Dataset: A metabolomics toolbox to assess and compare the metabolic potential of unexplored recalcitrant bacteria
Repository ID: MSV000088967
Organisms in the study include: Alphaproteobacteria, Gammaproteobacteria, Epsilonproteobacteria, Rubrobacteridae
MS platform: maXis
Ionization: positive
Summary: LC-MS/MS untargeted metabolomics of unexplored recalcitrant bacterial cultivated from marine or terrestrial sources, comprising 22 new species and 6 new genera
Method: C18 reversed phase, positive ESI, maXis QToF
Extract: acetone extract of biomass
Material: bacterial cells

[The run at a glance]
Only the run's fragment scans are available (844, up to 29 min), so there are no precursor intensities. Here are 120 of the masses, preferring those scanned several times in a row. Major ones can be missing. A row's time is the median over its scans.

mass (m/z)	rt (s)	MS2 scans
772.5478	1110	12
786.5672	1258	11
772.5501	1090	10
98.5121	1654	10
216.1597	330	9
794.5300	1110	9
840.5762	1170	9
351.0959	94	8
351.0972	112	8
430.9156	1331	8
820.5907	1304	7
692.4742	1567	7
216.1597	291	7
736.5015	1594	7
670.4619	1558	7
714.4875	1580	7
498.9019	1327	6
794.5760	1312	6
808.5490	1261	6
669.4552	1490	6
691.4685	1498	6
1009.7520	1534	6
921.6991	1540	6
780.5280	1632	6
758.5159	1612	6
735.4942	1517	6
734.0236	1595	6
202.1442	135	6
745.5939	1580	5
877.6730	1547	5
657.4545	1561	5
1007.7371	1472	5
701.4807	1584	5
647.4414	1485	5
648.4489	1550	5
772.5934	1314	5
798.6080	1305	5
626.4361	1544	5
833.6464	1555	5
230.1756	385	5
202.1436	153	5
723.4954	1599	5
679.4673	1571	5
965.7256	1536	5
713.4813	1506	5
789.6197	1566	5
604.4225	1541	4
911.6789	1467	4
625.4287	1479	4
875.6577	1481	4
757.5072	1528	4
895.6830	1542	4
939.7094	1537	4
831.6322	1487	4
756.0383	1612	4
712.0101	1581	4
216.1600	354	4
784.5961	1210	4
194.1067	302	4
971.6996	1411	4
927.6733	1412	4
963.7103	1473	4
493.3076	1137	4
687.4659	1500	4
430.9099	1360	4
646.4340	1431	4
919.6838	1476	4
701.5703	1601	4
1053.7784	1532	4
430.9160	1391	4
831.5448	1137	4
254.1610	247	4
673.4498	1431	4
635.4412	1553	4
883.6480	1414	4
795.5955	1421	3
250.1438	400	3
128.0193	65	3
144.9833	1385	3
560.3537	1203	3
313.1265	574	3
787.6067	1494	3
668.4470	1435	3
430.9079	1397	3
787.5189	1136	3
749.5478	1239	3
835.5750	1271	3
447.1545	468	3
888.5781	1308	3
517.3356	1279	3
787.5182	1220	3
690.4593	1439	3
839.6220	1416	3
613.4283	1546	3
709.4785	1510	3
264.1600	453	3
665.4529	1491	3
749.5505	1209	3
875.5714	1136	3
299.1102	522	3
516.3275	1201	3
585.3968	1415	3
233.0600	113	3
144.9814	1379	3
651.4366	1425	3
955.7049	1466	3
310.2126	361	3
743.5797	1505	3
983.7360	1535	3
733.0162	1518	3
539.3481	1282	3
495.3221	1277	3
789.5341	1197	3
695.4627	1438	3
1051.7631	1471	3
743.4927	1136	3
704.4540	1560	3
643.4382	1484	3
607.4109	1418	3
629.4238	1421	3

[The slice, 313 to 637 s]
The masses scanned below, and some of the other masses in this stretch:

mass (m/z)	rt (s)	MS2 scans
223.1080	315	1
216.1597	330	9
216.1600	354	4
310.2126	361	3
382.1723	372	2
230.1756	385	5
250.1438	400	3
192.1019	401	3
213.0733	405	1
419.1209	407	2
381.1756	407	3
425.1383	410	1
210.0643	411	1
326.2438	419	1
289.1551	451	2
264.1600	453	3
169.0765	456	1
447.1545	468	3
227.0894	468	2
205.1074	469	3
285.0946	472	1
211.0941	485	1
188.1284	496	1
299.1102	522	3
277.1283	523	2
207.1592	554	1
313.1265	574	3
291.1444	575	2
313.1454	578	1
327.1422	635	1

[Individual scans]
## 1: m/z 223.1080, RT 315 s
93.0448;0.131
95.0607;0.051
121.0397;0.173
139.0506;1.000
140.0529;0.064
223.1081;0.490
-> C11H15N2O3+; most likely C11H14N2O3 as [M+H]+. No structure assigned. (p = 0.99).
Annotated peaks:
- 93.0448: C5H5N2+
- 95.0607: C5H7N2+
- 121.0397: C6H5N2O+
- 139.0506: C6H7N2O2+
- 223.1081: C11H15N2O3+ (precursor)

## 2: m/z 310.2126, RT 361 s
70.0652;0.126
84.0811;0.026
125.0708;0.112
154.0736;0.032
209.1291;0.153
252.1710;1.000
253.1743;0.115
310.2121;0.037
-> Candidate ion formulas, none certain: C16H28N3O3+, score 0.83. The first would be C16H27N3O3 as [M+H]+. If C16H28N3O3+: fragment formulas: 252.1710 C13H22N3O2+, 209.1291 C11H17N2O2+, 125.0708 C6H9N2O+, 70.0652 C4H8N+. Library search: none.

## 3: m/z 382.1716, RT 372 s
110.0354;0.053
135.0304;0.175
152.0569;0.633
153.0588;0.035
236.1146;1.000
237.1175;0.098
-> C16H24N5O6+; most likely C16H23N5O6 as [M+H]+. No structure assigned. (p = 0.93).
Annotated peaks:
- 110.0354: C4H4N3O+
- 135.0304: C5H3N4O+
- 152.0569: C5H6N5O+
- 236.1146: C10H14N5O2+

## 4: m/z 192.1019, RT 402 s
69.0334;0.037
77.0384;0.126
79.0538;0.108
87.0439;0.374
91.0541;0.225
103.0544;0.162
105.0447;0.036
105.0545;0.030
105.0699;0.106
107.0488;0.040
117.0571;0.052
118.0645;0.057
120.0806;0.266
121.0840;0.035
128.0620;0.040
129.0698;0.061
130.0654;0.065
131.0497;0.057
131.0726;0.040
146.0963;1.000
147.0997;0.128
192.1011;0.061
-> The ion is C11H14NO2+. (p = 1.00).
Annotated peaks:
- 77.0384: C6H5+
- 79.0538: C6H7+
- 87.0439: C4H7O2+
- 91.0541: C7H7+
- 103.0544: C8H7+
- 105.0699: C8H9+
- 118.0645: C8H8N+
- 120.0806: C8H10N+
- 129.0698: C10H9+
- 130.0654: C9H8N+
- 131.0497: C9H7O+
- 146.0963: C10H12N+
- 192.1011: C11H14NO2+ (precursor)

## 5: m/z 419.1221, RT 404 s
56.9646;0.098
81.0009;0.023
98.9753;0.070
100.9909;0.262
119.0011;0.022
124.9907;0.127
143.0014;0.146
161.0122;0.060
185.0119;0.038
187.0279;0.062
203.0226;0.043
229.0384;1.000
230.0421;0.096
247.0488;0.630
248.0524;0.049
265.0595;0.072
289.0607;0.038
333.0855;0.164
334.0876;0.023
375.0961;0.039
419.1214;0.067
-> Likely calcium adduct ion: CaC16H27O10+. (p = 0.72)

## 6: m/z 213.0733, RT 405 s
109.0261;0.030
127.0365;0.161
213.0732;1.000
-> C8H14NaO5+; most likely C8H14O5 as [M+Na]+. No structure assigned. (p = 0.82).
Annotated peaks:
- 109.0261: C4H6NaO2+
- 127.0365: C4H8NaO3+
- 213.0732: C8H14NaO5+ (precursor)

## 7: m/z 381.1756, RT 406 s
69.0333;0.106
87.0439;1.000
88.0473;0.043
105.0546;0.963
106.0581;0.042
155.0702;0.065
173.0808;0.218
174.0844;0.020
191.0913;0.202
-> Elutes with scan 6, and together they fit one molecule, C8H14O5, as [M+Na]+ there and [2M+H]+ here. That would make the ion C16H29O10+.
Annotated peaks:
- 69.0333: C4H5O+
- 87.0439: C4H7O2+
- 105.0546: C4H9O3+
- 155.0702: C8H11O3+
- 173.0808: C8H13O4+
- 191.0913: C8H15O5+

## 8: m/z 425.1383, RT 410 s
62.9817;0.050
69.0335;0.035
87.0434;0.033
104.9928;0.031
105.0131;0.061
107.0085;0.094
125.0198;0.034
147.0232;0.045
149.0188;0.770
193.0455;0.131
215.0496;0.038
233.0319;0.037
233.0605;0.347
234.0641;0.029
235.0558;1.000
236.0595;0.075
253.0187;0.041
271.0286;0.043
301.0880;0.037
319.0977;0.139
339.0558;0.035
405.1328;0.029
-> Candidate ion formulas, none certain: C19H25N2O7S+, score 0.36. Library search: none.

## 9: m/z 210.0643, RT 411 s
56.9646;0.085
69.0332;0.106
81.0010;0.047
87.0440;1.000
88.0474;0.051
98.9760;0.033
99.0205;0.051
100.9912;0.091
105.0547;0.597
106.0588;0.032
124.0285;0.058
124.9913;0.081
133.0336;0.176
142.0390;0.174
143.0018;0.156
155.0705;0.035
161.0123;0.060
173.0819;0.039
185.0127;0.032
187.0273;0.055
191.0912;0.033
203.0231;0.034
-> Fragments with one fitting formula: 105.0547 C4H9O3+, 87.0440 C4H7O2+. No confident formula. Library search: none.

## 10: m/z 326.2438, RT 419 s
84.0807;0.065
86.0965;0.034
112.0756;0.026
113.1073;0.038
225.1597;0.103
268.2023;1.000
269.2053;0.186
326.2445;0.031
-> Candidate ion formulas, none certain: C17H32N3O3+, score 0.62. The first would be C17H31N3O3 as [M+H]+. If C17H32N3O3+: assigned ions: 268.2023 C14H26N3O2+, 225.1597 C12H21N2O2+, 84.0807 C5H10N+. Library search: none.

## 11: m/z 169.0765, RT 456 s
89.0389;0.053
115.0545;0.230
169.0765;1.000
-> C11H9N2+; most likely C11H8N2 as [M+H]+. No structure assigned. (p = 0.94).
Chance of each structure for C11H8N2 [M+H]+:
- 0.17 Norharman, c1ccc2c(c1)[nH]c1cnccc12
- 0.08 Carboline, c1ccc2c(c1)[nH]c1ncccc12
- 0.05 5-Carboline, c1ccc2c(c1)[nH]c1ccncc12
- 0.70 not listed
Annotated peaks:
- 89.0389: C7H5+
- 115.0545: C9H7+
- 169.0765: C11H9N2+ (precursor)

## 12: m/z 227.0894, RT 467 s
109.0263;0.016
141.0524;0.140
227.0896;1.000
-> C9H16NaO5+; most likely C9H16O5 as [M+Na]+. No structure assigned. Another ion of the same compound would help confirm this. (p = 0.91).
Annotated peaks:
- 109.0263: C4H6NaO2+
- 141.0524: C5H10NaO3+
- 227.0896: C9H16NaO5+ (precursor)

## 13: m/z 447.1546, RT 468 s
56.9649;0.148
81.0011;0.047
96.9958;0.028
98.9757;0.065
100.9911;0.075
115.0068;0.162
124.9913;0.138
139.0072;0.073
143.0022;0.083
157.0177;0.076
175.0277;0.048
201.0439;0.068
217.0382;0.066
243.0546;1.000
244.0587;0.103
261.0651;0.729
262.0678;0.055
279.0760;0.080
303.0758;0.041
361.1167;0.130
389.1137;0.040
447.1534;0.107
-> Likely calcium adduct ion: CaC18H31O10+. (p = 0.73)

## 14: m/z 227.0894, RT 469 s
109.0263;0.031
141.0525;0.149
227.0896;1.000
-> C9H16NaO5+; most likely C9H16O5 as [M+Na]+. No structure assigned. Another ion of the same compound would help confirm this. (p = 0.91).
Annotated peaks:
- 109.0263: C4H6NaO2+
- 141.0525: C5H10NaO3+
- 227.0896: C9H16NaO5+ (precursor)

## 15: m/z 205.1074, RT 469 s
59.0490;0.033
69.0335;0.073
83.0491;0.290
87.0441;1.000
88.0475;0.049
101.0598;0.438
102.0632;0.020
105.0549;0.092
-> Elutes with scan 12, and the two masses fit one molecule, C9H16O5, as [M+Na]+ there and [M+H]+ here. So this ion is probably C9H17O5+.
Chance of each structure for C9H16O5 [M+H]+:
- 0.10 3-(3-hydroxybutanoyloxy)pentanoic acid, CCC(CC(=O)O)OC(=O)CC(C)O
- 0.90 not listed
Annotated peaks:
- 69.0335: C4H5O+
- 83.0491: C5H7O+
- 87.0441: C4H7O2+
- 101.0598: C5H9O2+
- 105.0549: C4H9O3+

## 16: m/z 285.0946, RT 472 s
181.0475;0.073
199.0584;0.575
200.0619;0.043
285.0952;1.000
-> Best ion formula, uncertain: C11H18NaO7+. (p = 0.55).
Annotated peaks:
- 181.0475: C7H10NaO4+
- 199.0584: C7H12NaO5+
- 285.0952: C11H18NaO7+ (precursor)

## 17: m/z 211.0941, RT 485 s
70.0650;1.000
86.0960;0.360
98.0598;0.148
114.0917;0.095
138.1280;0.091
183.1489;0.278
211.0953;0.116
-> Fragments with one fitting formula: 70.0650 C4H8N+. Commonly read as 70.0650 (proline immonium), though other structures fit. No confident formula. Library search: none.

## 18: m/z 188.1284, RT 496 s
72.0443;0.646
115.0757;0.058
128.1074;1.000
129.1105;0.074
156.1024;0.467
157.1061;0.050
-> C9H18NO3+; most likely C9H17NO3 as [M+H]+. No structure assigned. (p = 0.95).
Chance of each structure for C9H17NO3 [M+H]+:
- 0.07 methyl 6-(dimethylamino)-6-oxohexanoate, COC(=O)CCCCC(=O)N(C)C
- 0.06 7-(dimethylamino)-7-oxoheptanoic acid, CN(C)C(=O)CCCCCC(=O)O
- 0.05 methyl 5-(dimethylamino)-2-methyl-5-oxopentanoate, COC(=O)C(C)CCC(=O)N(C)C
- 0.82 not listed
Annotated peaks:
- 72.0443: C3H6NO+
- 115.0757: C6H11O2+
- 128.1074: C7H14NO+
- 156.1024: C8H14NO2+

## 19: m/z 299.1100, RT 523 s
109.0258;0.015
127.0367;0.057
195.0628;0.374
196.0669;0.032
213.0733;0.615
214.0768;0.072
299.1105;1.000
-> [M+Na]+ of C12H20O7, probably 3R-[3R-(3R-Hydroxybutyryloxy)-butyryloxy)buteric acid, CC(O)CC(=O)OC(C)CC(=O)OC(C)CC(=O)O. (p = 0.71).
Chance of each structure for C12H20O7 [M+Na]+:
- 0.71 3R-[3R-(3R-Hydroxybutyryloxy)-butyryloxy)buteric acid, CC(O)CC(=O)OC(C)CC(=O)OC(C)CC(=O)O
- 0.29 not listed
Annotated peaks:
- 127.0367: C4H8NaO3+
- 195.0628: C8H12NaO4+
- 213.0733: C8H14NaO5+
- 299.1105: C12H20NaO7+ (precursor)

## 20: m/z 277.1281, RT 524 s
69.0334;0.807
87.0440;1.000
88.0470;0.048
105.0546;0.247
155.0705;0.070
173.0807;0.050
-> Elutes with scan 19, and together they fit one molecule, C12H20O7, as [M+Na]+ there and [M+H]+ here. [M+H]+ of C12H20O7, probably 3R-[3R-(3R-Hydroxybutyryloxy)-butyryloxy)buteric acid, CC(O)CC(=O)OC(C)CC(=O)OC(C)CC(=O)O. (p = 0.76). Likely class: Carboxylic acids and derivatives.
Chance of each structure for C12H20O7 [M+H]+:
- 0.76 3R-[3R-(3R-Hydroxybutyryloxy)-butyryloxy)buteric acid, CC(O)CC(=O)OC(C)CC(=O)OC(C)CC(=O)O
- 0.24 not listed
Annotated peaks:
- 69.0334: C4H5O+
- 87.0440: C4H7O2+
- 105.0546: C4H9O3+
- 155.0705: C8H11O3+
- 173.0807: C8H13O4+

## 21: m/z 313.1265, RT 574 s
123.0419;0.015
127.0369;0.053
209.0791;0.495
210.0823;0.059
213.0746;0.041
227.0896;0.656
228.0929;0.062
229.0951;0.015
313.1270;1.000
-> C13H22NaO7+; most likely C13H22O7 as [M+Na]+. No structure assigned. (p = 0.97).
Chance of each structure for C13H22O7 [M+Na]+:
- 0.13 COC(=O)CC(C)OC(=O)CC(C)OC(=O)CC(C)O
- 0.87 not listed
Annotated peaks:
- 127.0369: C4H8NaO3+
- 209.0791: C9H14NaO4+
- 227.0896: C9H16NaO5+
- 313.1270: C13H22NaO7+ (precursor)

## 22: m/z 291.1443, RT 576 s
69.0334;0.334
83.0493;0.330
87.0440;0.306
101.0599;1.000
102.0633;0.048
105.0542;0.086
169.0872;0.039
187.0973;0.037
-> Appears at about the same time as scan 21, and the two masses fit one molecule, C13H22O7, as [M+Na]+ there and [M+H]+ here. That would make the ion C13H23O7+.
Annotated peaks:
- 69.0334: C4H5O+
- 83.0493: C5H7O+
- 87.0440: C4H7O2+
- 101.0599: C5H9O2+
- 105.0542: C4H9O3+

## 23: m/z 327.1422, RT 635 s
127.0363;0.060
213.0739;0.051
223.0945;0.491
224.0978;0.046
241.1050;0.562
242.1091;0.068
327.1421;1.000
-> C14H24NaO7+; most likely C14H24O7 as [M+Na]+. No structure assigned. (p = 0.99).
Annotated peaks:
- 127.0363: C4H8NaO3+
- 213.0739: C8H14NaO5+
- 223.0945: C10H16NaO4+
- 241.1050: C10H18NaO5+
- 327.1421: C14H24NaO7+ (precursor)

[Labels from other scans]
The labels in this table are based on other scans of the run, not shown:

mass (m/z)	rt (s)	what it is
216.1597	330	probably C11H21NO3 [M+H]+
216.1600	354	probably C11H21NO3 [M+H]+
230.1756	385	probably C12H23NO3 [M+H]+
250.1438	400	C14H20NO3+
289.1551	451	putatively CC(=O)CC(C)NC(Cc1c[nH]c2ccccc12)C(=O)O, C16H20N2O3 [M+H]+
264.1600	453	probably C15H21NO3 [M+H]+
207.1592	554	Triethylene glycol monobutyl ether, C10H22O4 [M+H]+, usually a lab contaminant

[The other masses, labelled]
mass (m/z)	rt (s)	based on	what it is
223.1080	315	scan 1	probably C11H14N2O3 [M+H]+
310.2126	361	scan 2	not assigned
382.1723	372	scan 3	probably C16H23N5O6 [M+H]+
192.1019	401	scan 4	C11H14NO2+
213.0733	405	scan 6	probably C8H14O5 [M+Na]+
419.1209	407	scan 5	probably a calcium adduct ion
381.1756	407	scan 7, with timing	probably [2M+H]+ of the molecule that gives 213.0733 (C8H14O5)
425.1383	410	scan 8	not assigned
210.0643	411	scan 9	not assigned
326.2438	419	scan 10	not assigned
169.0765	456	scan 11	probably C11H8N2 [M+H]+
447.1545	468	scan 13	probably a calcium adduct ion
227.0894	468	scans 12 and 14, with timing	probably [M+Na]+ of the molecule that gives 205.1074 (C9H16O5)
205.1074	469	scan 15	probably C9H16O5 [M+H]+
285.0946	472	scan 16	tentatively C11H18NaO7+
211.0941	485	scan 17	not assigned
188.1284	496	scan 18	probably C9H17NO3 [M+H]+
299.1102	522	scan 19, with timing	probably [M+Na]+ of the molecule that gives 277.1283 (C12H20O7)
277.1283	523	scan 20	likely 3R-[3R-(3R-Hydroxybutyryloxy)-butyryloxy)buteric acid, C12H20O7 [M+H]+
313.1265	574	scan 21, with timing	probably [M+Na]+ of the molecule that gives 291.1444 (C13H22O7)
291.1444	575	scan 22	probably C13H22O7 [M+H]+
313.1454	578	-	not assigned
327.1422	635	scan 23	probably C14H24O7 [M+Na]+

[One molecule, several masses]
- At 405 s, 2 masses probably come from one molecule, C8H14O5: 213.0733 [M+Na]+ and 381.1756 [2M+H]+.
- At 469 s, 2 masses probably come from one molecule, C9H16O5: 205.1074 [M+H]+ and 227.0894 [M+Na]+.
- At 523 s, 2 masses probably come from one molecule, likely 3R-[3R-(3R-Hydroxybutyryloxy)-butyryloxy)buteric acid (C12H20O7): 277.1283 [M+H]+ and 299.1102 [M+Na]+.
- At 575 s, 2 masses probably come from one molecule, C13H22O7: 291.1444 [M+H]+ and 313.1265 [M+Na]+.